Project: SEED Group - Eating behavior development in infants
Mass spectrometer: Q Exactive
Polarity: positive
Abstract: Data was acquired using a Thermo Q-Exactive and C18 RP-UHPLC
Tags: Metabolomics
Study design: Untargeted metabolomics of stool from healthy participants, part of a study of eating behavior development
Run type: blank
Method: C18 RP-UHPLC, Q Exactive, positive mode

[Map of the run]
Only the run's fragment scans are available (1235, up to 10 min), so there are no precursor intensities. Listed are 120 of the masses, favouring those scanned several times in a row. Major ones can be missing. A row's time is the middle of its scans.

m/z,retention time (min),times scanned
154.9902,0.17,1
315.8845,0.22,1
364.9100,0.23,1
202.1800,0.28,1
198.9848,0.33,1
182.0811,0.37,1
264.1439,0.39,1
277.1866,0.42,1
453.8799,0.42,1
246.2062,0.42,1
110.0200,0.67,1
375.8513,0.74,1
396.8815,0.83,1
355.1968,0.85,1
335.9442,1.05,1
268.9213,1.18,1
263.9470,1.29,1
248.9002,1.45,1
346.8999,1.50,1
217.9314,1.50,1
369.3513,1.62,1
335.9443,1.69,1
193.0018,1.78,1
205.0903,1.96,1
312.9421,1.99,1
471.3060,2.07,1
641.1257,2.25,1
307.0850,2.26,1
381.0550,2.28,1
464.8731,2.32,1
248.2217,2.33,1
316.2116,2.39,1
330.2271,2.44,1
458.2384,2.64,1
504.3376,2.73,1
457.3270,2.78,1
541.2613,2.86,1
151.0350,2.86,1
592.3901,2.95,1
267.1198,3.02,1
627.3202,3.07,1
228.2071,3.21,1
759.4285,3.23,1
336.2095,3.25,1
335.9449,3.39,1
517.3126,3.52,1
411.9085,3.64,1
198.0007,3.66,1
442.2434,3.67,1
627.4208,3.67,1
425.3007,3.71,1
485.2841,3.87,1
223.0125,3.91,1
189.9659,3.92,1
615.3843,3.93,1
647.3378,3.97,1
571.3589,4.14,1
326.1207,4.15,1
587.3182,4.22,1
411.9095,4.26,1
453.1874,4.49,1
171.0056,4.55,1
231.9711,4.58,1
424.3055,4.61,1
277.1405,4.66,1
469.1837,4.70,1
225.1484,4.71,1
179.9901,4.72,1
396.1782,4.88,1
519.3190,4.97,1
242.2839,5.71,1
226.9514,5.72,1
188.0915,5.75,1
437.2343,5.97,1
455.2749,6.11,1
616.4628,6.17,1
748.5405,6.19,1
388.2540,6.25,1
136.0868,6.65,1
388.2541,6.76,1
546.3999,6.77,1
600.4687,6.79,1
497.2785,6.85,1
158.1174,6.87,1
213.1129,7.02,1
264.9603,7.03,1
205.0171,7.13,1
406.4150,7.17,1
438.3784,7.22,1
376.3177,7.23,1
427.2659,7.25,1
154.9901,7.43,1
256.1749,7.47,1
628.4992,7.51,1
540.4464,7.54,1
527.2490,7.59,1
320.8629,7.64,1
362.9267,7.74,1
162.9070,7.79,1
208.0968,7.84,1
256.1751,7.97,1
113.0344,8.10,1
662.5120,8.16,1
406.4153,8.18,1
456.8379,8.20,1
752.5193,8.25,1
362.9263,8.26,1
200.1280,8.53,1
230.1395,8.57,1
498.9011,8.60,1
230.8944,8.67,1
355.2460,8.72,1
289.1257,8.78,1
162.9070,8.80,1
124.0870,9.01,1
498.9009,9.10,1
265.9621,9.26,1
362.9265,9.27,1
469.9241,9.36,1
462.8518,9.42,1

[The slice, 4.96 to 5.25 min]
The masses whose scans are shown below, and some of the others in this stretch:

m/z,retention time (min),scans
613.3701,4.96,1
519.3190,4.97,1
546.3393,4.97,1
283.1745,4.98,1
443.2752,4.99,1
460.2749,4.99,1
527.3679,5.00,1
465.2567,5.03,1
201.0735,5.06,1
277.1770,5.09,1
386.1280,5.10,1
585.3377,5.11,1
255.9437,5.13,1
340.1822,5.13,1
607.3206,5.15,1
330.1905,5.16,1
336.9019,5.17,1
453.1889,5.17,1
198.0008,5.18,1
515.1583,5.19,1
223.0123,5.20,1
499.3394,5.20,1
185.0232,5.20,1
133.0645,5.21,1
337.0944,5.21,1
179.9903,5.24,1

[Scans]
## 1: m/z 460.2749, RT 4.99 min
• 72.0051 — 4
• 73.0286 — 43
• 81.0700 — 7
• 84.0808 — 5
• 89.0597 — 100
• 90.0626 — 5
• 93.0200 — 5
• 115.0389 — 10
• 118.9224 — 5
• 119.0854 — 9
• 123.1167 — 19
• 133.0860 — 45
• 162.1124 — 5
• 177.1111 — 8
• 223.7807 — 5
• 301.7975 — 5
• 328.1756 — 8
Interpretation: Fragment formulas: 133.0860 C6H13O3+, 89.0597 C4H9O2+. Ion C19H42NO11+, likely [M+NH4]+ of C19H38O11; structure open. Confidence 0.91. Class: Carboxylic acids and derivatives.
Structure candidates for C19H38O11 [M+NH4]+, most likely first:
21% O=COCCOCCOCCOCCOCCOCCOCCOCCOCCO (in silico)
79% not listed

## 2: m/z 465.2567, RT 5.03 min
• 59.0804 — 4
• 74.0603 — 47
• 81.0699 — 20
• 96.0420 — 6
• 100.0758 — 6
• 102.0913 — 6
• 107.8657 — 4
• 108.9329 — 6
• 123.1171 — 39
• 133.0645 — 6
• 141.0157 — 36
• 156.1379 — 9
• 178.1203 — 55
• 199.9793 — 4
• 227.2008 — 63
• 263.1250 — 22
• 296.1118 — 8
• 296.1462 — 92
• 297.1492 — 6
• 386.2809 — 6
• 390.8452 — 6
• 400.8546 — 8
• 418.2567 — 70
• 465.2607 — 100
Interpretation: Formula candidates: C22H38N2NaO7+, score 0.23. Small ions: 156.1379 C9H18NO+, 123.1171 C9H15+, 100.0758 C5H10NO+, 81.0699 C6H9+, 74.0603 C3H8NO+.

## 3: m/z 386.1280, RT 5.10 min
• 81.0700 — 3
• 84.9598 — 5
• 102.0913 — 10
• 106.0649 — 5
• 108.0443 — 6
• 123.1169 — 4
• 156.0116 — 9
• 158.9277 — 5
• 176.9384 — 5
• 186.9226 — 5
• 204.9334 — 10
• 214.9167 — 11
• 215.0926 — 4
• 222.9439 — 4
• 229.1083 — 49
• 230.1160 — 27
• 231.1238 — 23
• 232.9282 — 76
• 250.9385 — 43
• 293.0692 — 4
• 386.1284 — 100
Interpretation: Ion formula probably C18H20N5O3S+.

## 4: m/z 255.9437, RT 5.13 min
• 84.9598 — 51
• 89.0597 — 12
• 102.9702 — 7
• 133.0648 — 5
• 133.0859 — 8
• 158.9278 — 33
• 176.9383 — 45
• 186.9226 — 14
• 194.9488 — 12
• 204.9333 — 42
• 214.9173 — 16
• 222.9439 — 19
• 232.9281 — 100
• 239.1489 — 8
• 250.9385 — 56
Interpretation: Likely inorganic or metal-containing ion. Confidence 0.80.

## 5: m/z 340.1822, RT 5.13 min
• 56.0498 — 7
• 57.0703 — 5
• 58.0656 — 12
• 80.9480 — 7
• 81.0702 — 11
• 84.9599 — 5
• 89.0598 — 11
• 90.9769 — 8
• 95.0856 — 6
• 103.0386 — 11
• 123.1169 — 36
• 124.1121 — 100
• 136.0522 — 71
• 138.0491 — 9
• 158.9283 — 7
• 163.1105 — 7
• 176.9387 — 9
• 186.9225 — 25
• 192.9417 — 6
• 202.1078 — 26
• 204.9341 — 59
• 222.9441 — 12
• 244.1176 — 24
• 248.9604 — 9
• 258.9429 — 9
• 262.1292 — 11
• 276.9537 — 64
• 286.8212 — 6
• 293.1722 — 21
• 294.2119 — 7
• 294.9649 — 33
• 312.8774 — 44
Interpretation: Small ions: 124.1121 C8H14N+, 123.1169 C9H15+, 103.0386 C4H7O3+, 81.0702 C6H9+, 58.0656 C3H8N+.

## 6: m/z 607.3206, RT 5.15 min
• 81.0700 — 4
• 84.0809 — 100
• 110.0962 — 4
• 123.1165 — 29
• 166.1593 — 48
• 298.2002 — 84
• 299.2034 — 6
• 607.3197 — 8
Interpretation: Small ions: 166.1593 C11H20N+, 123.1165 C9H15+, 84.0809 C5H10N+. Often a marker: 84.0809 (lysine or pipecolate immonium); isomers are possible.

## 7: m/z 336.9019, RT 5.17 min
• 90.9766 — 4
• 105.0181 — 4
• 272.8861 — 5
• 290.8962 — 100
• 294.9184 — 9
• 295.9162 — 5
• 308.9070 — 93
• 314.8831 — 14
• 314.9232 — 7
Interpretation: Likely inorganic or metal-containing ion. Confidence 0.80.

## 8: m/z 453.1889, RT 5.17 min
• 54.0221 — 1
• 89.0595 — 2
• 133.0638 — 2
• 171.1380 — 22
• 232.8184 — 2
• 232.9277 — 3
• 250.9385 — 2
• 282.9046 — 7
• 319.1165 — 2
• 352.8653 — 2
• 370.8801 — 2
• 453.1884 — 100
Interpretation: Ion C24H30NaO7+, likely [M+Na]+ of C24H30O7; structure open. Another ion of the same compound would help confirm this. Confidence 0.80.

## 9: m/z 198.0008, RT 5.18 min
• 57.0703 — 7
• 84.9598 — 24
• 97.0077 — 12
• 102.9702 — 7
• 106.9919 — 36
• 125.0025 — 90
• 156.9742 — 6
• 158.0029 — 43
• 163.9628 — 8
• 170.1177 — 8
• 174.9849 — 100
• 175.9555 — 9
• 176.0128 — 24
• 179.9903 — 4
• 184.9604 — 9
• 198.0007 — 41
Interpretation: Unassigned.

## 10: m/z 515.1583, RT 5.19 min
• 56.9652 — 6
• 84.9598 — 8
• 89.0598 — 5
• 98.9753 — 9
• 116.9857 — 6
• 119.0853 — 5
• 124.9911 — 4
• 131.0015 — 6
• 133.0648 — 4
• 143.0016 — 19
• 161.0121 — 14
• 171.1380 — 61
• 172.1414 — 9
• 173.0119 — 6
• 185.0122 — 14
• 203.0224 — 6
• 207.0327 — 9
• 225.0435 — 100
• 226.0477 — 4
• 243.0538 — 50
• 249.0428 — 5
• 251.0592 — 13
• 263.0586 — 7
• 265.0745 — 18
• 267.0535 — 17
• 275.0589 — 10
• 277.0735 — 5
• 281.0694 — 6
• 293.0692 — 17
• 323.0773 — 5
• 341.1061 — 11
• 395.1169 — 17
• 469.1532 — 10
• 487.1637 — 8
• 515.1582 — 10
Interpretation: Mass differences fit CH2O2 to 469.1532. Small ions: 171.1380 C10H19O2+, 119.0853 C9H11+, 89.0598 C4H9O2+.

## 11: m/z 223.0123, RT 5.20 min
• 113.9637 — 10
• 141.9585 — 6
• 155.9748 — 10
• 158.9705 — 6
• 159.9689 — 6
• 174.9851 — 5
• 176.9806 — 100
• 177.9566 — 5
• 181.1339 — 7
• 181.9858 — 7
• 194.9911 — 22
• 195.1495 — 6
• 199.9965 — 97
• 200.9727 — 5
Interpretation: Likely metal adduct ion. Confidence 0.56.

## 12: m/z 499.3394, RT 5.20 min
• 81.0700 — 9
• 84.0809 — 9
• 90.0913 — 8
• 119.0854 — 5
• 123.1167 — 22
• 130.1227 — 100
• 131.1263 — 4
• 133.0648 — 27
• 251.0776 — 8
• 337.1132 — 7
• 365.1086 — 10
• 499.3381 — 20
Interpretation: Ion formula probably C29H48NaO5+. The call may need more than this one scan. Much of the strong signal is not assigned to this ion.

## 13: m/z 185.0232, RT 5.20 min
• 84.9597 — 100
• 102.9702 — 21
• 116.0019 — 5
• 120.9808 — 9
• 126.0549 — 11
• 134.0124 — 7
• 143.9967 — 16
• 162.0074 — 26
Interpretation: Reads as calcium adduct ion (CaC5H9N2O3+). Confidence 0.93.

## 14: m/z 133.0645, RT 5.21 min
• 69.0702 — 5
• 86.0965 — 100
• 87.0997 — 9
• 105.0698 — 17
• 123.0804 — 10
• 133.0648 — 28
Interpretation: Mass differences fit CO to 105.0698. Small ions: 105.0698 C8H9+, 86.0965 C5H12N+, 69.0702 C5H9+. Often a marker: 86.0965 (leucine or isoleucine immonium); isomers are possible.

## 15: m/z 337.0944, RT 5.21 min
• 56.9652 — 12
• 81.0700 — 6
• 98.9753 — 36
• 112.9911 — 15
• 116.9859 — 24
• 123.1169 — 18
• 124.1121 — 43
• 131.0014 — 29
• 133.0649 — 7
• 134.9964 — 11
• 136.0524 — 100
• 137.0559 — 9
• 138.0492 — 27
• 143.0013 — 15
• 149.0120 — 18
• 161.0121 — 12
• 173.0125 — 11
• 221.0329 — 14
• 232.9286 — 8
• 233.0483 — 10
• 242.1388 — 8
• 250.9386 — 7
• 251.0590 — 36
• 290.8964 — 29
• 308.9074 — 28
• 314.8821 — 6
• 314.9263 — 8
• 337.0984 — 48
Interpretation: Small ions: 124.1121 C8H14N+, 123.1169 C9H15+, 81.0700 C6H9+.

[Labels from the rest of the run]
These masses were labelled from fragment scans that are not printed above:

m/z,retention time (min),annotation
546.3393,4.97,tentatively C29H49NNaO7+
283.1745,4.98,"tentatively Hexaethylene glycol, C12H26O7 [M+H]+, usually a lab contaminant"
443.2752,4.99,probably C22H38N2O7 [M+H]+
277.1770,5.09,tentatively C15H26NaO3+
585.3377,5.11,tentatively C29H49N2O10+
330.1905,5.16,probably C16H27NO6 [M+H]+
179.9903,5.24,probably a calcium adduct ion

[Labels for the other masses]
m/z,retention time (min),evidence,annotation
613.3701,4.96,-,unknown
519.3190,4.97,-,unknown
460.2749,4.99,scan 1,probably C19H38O11 [M+NH4]+
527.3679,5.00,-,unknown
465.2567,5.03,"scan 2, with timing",probably [M+Na]+ of the molecule that gives 443.2752 (C22H38N2O7)
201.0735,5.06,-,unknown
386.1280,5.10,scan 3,tentatively C18H20N5O3S+
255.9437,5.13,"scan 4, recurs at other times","probably an inorganic or metal-containing ion (perhaps background, or a peak's tail)"
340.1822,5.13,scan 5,unknown
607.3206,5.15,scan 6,unknown
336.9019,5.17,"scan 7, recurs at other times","probably an inorganic or metal-containing ion (perhaps background, or a peak's tail)"
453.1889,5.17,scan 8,probably C24H30O7 [M+Na]+
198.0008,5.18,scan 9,unknown
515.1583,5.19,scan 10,unknown
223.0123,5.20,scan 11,probably a metal adduct ion
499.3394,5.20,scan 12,tentatively C29H48NaO5+ (the spectrum may be mixed)
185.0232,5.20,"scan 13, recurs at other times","probably a calcium adduct ion (perhaps background, or a peak's tail)"
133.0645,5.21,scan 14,unknown
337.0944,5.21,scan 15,unknown

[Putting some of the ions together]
- At 4.99 min, 2 masses probably come from one molecule, C22H38N2O7: 443.2752 [M+H]+ and 465.2567 [M+Na]+.